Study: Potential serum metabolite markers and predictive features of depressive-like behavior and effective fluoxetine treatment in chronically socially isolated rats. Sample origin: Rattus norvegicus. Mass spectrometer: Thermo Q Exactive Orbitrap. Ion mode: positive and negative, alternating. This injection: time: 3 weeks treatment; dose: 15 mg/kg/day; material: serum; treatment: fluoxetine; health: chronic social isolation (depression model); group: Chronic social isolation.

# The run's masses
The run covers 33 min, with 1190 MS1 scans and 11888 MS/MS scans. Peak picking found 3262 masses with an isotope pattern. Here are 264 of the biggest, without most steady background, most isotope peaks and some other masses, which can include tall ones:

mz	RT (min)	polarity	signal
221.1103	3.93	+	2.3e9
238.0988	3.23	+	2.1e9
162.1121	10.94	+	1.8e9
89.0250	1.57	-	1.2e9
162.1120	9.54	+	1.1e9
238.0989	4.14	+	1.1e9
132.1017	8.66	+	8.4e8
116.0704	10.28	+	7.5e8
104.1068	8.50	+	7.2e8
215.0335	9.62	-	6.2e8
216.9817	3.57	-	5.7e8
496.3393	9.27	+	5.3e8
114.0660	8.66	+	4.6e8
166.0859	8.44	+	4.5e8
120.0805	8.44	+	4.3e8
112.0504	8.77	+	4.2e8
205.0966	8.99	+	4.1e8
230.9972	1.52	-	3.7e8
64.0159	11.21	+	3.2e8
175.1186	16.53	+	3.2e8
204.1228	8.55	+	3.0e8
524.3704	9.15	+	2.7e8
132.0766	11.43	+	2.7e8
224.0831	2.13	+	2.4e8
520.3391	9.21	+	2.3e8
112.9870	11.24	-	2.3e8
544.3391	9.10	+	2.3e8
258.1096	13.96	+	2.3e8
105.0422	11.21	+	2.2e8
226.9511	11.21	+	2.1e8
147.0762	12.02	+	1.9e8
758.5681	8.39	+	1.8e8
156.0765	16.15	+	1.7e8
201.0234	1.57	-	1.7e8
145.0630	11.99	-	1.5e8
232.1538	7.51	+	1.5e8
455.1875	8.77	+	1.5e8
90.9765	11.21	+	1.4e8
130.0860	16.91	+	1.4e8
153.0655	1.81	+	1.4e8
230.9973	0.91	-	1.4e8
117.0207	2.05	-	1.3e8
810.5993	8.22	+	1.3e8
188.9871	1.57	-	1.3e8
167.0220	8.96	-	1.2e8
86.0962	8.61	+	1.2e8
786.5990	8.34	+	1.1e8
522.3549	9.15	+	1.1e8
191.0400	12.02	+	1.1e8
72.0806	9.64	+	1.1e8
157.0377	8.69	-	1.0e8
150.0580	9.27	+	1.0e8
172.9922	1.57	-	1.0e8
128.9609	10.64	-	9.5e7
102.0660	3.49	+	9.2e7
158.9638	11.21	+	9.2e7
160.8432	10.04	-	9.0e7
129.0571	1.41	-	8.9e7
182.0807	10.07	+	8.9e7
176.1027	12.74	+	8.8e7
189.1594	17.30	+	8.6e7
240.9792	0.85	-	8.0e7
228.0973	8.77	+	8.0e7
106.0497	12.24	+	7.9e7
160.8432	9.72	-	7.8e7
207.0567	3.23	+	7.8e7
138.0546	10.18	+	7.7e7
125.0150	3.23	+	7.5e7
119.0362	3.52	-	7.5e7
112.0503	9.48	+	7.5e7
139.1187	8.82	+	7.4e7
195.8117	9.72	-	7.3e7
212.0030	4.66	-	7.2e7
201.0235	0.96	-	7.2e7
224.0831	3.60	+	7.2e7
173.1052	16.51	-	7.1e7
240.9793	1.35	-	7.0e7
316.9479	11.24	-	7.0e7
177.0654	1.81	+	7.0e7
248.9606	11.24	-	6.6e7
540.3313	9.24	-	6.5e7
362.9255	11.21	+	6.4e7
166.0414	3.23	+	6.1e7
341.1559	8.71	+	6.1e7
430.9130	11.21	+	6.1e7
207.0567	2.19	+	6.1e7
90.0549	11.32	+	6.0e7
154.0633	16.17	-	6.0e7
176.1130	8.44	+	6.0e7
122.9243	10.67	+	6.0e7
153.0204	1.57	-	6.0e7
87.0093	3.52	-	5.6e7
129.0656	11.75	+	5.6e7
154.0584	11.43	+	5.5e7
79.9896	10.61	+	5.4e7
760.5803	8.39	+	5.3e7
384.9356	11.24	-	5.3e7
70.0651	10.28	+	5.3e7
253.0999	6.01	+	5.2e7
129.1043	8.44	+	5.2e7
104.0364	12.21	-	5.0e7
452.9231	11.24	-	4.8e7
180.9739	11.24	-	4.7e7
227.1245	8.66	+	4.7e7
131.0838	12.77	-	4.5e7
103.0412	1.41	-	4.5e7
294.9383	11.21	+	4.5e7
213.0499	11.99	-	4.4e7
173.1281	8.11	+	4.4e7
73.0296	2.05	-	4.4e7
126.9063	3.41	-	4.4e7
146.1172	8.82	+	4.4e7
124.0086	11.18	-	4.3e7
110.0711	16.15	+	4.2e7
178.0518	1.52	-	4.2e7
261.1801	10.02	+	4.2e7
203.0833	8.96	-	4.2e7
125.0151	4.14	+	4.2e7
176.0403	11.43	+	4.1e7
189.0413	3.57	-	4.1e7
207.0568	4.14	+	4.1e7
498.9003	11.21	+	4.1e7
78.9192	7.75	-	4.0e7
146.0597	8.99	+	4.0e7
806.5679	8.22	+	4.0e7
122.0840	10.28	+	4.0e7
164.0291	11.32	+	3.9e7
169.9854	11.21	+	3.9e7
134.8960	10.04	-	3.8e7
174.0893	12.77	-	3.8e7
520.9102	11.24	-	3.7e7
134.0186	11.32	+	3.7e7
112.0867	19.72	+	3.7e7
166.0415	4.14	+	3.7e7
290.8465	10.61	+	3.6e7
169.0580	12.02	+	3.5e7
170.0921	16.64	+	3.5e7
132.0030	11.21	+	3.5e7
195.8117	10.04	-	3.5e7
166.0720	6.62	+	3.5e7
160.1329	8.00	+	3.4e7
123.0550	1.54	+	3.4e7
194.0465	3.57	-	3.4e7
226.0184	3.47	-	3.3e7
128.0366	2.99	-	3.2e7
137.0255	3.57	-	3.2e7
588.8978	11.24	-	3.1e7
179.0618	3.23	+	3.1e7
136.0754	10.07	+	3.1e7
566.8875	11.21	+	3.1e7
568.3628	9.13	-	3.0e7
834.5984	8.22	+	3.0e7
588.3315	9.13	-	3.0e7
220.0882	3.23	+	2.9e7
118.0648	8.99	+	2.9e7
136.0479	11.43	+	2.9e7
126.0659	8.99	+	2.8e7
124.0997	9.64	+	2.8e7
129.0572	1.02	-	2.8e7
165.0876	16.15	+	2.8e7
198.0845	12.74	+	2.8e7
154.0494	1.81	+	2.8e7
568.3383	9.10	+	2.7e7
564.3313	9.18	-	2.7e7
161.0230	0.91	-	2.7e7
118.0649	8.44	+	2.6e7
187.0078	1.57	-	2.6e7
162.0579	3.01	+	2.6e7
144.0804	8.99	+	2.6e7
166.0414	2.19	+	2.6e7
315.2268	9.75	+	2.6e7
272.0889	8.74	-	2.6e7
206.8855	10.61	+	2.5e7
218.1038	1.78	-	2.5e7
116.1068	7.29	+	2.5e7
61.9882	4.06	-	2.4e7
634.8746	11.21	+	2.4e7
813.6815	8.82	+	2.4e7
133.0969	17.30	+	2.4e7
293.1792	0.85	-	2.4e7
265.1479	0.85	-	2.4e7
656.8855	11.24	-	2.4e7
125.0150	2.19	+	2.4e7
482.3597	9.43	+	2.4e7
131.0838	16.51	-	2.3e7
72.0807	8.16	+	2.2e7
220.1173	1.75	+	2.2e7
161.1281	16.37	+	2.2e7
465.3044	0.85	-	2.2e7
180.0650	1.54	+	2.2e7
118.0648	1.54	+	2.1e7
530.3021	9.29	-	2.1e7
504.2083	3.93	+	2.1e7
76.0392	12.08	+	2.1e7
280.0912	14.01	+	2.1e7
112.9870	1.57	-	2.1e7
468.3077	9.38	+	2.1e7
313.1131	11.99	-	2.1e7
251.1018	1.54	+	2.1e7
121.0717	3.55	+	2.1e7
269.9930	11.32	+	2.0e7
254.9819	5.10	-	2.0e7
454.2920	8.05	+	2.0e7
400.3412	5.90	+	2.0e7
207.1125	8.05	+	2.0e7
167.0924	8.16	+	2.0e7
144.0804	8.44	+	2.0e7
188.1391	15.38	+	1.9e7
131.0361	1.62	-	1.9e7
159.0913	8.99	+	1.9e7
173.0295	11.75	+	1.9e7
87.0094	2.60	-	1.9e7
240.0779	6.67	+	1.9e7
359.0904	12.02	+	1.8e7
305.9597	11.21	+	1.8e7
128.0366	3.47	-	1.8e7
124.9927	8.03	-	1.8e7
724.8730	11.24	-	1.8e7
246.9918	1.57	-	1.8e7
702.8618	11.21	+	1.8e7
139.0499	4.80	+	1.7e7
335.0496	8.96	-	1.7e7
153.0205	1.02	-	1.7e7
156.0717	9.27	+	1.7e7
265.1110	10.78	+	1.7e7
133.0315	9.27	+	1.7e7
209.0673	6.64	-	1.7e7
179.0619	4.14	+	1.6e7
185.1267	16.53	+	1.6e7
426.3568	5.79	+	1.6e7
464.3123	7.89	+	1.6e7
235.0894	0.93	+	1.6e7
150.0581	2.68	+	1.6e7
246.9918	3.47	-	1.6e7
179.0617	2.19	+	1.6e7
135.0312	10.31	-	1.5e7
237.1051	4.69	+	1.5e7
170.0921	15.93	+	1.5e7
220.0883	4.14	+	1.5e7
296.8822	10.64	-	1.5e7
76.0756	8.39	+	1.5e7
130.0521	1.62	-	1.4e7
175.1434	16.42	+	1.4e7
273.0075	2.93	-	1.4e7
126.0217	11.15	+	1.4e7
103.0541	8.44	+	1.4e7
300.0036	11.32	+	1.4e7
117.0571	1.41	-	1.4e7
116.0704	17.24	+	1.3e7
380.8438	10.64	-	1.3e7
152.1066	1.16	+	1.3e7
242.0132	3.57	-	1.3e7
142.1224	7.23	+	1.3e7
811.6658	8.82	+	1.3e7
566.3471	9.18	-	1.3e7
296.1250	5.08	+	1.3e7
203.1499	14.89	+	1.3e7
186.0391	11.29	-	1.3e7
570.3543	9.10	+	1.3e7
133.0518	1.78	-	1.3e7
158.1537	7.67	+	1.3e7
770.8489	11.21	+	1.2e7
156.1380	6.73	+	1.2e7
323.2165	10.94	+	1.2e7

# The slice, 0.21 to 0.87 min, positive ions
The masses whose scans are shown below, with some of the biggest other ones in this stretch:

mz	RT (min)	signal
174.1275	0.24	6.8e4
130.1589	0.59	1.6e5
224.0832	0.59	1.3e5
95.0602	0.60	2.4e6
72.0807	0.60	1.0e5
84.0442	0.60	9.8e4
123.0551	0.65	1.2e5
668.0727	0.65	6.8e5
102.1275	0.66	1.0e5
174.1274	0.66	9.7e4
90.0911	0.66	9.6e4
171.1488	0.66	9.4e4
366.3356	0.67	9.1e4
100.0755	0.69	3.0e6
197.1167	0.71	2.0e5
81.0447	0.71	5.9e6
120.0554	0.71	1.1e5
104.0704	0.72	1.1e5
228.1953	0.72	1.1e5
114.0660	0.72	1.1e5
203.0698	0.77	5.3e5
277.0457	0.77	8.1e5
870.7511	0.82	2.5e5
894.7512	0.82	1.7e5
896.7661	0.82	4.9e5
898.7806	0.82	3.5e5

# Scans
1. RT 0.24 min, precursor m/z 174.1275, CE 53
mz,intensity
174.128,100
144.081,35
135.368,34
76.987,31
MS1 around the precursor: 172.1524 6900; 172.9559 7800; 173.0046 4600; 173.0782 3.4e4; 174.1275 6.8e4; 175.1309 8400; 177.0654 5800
Tentative composition C12H16N+. This scan alone may not settle the call.

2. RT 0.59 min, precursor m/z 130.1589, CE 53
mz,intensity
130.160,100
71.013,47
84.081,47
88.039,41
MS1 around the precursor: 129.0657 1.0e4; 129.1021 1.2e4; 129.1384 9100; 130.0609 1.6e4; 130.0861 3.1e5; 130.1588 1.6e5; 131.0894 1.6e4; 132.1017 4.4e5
Tentative composition C8H20N+. Much of the strong signal is not assigned to this ion. The spectrum may be mixed.

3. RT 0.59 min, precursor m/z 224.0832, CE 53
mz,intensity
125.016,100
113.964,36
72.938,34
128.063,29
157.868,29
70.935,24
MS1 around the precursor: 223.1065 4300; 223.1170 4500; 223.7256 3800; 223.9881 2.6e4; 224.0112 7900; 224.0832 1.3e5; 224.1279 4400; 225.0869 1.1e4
Tentative composition C12H15ClNO+. This scan alone may not settle the call. Estimated probability 0.90.

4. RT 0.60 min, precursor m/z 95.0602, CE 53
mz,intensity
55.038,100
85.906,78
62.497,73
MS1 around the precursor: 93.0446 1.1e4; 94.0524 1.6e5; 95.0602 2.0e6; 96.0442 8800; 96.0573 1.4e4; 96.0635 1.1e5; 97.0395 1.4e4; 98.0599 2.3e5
Ion formula C5H7N2+; adduct and structure open. This scan alone may not settle the call. Much of the strong signal is not assigned to this ion.

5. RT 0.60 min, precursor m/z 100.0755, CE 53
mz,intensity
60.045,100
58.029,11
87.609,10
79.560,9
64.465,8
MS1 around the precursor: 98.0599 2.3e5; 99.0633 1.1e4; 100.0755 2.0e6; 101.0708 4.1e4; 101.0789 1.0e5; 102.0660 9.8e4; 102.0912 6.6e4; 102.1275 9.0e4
Precursor loses C3H6 to 58.029. Assigned ions: 60.045 C2H6NO+, 58.029 C2H4NO+. Ion formula C5H10NO+; adduct and structure open. Estimated probability 0.99.

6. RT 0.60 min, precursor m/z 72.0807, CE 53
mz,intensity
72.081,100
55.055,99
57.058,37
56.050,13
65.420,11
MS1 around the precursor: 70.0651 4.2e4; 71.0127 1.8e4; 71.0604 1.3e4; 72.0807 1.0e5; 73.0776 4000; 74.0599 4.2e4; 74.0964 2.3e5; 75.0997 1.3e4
Precursor loses NH3 to 55.055. Peaks explained: 56.050 C3H6N+, 55.055 C4H7+. Ion C4H10N+, likely [M+H]+ of C4H9N; structure open. Estimated probability 0.91.
Possible structures (probability): Pyrrolidine, C1CCNC1 as [M+H]+: 24%; 1-amino-2-methylpropan-2-ol, CC(C)(O)CN as [M+H-H2O]+: 5%; none of these: 71%

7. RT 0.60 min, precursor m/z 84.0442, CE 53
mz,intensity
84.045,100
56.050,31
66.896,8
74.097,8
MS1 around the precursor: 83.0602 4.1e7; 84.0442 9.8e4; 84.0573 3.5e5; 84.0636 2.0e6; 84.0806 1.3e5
Precursor loses CO to 56.050. Ion C4H6NO+, likely [M+H]+ of C4H5NO; structure open. Estimated probability 0.88. The spectrum may be mixed.

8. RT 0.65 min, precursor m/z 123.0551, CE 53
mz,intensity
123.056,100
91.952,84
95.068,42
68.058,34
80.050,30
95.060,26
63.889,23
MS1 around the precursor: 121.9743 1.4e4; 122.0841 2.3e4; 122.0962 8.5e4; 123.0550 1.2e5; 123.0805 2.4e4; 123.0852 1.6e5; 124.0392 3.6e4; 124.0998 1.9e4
Precursor loses CO to 95.060, HNCO to 80.050. Peaks explained: 95.060 C5H7N2+, 80.050 C5H6N+. Ion formula C6H7N2O+; adduct and structure open. The spectrum may be mixed.

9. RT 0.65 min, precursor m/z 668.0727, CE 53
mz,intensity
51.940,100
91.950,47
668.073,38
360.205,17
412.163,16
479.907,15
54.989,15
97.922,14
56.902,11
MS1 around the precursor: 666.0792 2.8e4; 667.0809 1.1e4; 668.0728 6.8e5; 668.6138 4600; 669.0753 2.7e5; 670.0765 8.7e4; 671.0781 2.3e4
Reads as inorganic or metal-containing ion. Estimated probability 0.65.

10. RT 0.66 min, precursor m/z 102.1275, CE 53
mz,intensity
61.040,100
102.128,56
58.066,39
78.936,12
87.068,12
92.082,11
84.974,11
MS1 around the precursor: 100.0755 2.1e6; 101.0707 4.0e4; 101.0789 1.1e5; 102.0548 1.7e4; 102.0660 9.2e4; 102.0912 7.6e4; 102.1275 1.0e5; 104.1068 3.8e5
Ion C6H16N+, likely [M+H]+ of C6H15N; structure open. Much of the strong signal is not assigned to this ion. The spectrum may be mixed.

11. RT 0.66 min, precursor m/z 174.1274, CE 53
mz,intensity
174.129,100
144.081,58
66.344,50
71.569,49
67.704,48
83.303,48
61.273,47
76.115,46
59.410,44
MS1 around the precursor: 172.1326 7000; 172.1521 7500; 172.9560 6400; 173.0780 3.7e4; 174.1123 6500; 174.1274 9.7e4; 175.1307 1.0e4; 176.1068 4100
Ion formula C12H16N+; adduct and structure open. This scan alone may not settle the call. Much of the strong signal is not assigned to this ion.

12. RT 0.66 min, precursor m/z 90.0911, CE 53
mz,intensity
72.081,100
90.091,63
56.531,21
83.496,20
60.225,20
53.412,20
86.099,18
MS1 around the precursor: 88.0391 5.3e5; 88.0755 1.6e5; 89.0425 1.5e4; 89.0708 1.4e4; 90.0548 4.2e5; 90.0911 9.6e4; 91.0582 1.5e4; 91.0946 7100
Precursor loses H2O to 72.081. [M+H]+ of C4H11NO, probably Dimethylethanolamine, CN(C)CCO. This scan alone may not settle the call. Estimated probability 0.72. The spectrum may be mixed.
Possible structures for C4H11NO [M+H]+ (probability): Dimethylethanolamine, CN(C)CCO: 72%; none of these: 28%

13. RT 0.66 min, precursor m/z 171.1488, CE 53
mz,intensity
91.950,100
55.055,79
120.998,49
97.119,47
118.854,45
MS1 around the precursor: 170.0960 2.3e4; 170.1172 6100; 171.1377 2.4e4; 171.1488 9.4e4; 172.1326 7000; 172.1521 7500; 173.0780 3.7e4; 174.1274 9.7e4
Ion formula C9H19N2O+; adduct and structure open. This scan alone may not settle the call. Much of the strong signal is not assigned to this ion.

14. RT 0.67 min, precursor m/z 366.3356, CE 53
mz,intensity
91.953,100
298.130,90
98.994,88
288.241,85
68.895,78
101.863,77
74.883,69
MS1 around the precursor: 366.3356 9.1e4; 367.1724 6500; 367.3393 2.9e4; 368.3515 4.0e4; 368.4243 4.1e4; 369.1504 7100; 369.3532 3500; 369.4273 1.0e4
Tentative composition C23H44NO2+. This scan alone may not settle the call. Much of the strong signal is not assigned to this ion.

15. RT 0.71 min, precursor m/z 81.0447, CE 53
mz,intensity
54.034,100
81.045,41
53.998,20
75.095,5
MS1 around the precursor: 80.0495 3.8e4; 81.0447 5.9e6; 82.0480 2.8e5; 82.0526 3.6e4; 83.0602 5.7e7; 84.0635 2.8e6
Precursor loses HCN to 54.034. Ion C4H5N2+, likely [M+H]+ of C4H4N2; structure open. Estimated probability 0.71.
Possible structures for C4H4N2 [M+H]+ (probability): Pyrimidine, c1cncnc1: 37%; Pyrazine, c1cnccn1: 15%; Pyridazine, c1ccnnc1: 5%; none of these: 43%

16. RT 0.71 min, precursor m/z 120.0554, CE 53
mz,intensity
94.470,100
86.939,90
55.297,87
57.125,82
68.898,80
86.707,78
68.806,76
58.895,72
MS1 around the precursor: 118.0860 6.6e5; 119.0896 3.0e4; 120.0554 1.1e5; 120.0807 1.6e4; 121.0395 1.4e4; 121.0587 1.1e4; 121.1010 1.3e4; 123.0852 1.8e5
Tentative composition C6H6N3+. Much of the strong signal is not assigned to this ion.

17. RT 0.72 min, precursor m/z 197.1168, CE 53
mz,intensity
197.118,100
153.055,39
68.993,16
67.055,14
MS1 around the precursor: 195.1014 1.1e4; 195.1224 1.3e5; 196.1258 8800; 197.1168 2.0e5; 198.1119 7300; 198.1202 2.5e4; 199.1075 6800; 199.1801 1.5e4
Assigned product ions: 153.055 C8H9O3+, 67.055 C5H7+. Ion formula C11H17O3+; adduct and structure open. Estimated probability 0.93.
Possible structures for C11H16O3 [M+H]+ (probability): 5-butyl-4-methoxy-6-methyl-2H-pyran-2-one, CCCCc1c(OC)cc(=O)oc1C: 35%; CCc1c(O)oc(C(C)CC)cc1=O: 12%; Versicolone B, CCC(C)c1oc(CO)cc(=O)c1C: 7%; none of these: 46%

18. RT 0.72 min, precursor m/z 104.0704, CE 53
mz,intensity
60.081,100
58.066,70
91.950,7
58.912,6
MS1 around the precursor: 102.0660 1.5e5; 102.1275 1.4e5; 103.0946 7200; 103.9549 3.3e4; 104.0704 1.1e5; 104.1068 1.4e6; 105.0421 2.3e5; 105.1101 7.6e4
Fragment formulas: 60.081 C3H10N+, 58.066 C3H8N+. Ion C4H10NO2+, likely [M+H]+ of C4H9NO2; structure open. Estimated probability 0.92.
Possible structures for C4H9NO2 [M+H]+ (probability): N-Ethylglycine, CCNCC(=O)O: 33%; Dimethylglycine, CN(C)CC(=O)O: 10%; 3-amino-1-hydroxybutan-2-one, CC(N)C(=O)CO: 5%; Methyl L-alaninate, COC(=O)C(C)N: 4%; none of these: 48%

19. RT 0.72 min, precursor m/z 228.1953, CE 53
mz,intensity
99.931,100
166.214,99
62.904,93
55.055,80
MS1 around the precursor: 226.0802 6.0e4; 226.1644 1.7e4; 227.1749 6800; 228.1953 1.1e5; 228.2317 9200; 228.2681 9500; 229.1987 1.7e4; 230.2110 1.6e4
Tentative composition C13H26NO2+. Much of the strong signal is not assigned to this ion.

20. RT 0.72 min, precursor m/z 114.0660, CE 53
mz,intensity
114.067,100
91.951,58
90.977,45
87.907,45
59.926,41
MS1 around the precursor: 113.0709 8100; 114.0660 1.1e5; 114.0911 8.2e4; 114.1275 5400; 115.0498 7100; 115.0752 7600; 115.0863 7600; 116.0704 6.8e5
Tentative composition C4H8N3O+.

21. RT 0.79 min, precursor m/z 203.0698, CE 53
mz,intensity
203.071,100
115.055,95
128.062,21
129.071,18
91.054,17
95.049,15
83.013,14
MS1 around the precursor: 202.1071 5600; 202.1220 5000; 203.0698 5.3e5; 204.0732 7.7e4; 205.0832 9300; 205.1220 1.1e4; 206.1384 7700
Peaks explained: 129.071 C10H9+, 115.055 C9H7+, 95.049 C6H7O+, 91.054 C7H7+, 83.013 C4H3O2+. Ion formula C12H11O3+; adduct and structure open. Estimated probability 1.00.

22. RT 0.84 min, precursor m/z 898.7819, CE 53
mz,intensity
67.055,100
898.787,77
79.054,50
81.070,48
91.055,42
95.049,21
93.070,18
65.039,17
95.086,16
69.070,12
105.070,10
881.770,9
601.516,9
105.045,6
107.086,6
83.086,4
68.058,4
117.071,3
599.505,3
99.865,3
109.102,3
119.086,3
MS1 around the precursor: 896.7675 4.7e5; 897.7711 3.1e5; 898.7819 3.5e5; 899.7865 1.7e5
Assigned ions: 91.055 C7H7+, 81.070 C6H9+, 79.054 C6H7+, 67.055 C5H7+. Ion C57H104NO6+, likely [M+NH4]+ of C57H100O6; structure open. Estimated probability 0.94. Likely class: Glycerolipids.

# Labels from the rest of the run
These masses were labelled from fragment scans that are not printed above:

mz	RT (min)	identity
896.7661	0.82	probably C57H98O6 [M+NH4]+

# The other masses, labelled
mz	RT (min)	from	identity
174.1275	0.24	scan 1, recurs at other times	tentatively C12H16N+ (perhaps background, or a peak's tail)
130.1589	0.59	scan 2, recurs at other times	tentatively C8H20N+ (the spectrum may be mixed) (perhaps background, or a peak's tail)
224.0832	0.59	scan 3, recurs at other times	tentatively C12H15ClNO+ (perhaps background, or a peak's tail)
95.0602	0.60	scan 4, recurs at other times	probably C5H7N2+ (the spectrum may be mixed) (perhaps background, or a peak's tail)
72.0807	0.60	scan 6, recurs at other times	probably C4H9N [M+H]+ (perhaps background, or a peak's tail)
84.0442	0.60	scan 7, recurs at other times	probably C4H5NO [M+H]+ (the spectrum may be mixed) (perhaps background, or a peak's tail)
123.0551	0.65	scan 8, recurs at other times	probably C6H7N2O+ (the spectrum may be mixed) (perhaps background, or a peak's tail)
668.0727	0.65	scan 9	probably an inorganic or metal-containing ion
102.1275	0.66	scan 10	probably C6H15N [M+H]+ (the spectrum may be mixed)
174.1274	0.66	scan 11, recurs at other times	probably C12H16N+ (the spectrum may be mixed) (perhaps background, or a peak's tail)
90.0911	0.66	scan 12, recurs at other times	likely Dimethylethanolamine, C4H11NO [M+H]+ (the spectrum may be mixed) (perhaps background, or a peak's tail)
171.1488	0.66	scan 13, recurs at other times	probably C9H19N2O+ (the spectrum may be mixed) (perhaps background, or a peak's tail)
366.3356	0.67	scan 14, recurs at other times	tentatively C23H44NO2+ (the spectrum may be mixed) (perhaps background, or a peak's tail)
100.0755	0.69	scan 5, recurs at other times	C5H10NO+ (perhaps background, or a peak's tail)
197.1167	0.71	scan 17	C11H17O3+
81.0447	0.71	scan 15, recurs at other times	probably C4H4N2 [M+H]+ (perhaps background, or a peak's tail)
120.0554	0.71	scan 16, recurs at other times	tentatively C6H6N3+ (the spectrum may be mixed) (perhaps background, or a peak's tail)
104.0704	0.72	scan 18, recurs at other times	probably C4H9NO2 [M+H]+ (perhaps background, or a peak's tail)
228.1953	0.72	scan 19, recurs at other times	tentatively C13H26NO2+ (the spectrum may be mixed) (perhaps background, or a peak's tail)
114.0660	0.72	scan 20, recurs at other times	tentatively C4H8N3O+ (perhaps background, or a peak's tail)
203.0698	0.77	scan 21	C12H11O3+
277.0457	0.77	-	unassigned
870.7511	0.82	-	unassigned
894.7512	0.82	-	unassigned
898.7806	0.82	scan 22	probably C57H100O6 [M+NH4]+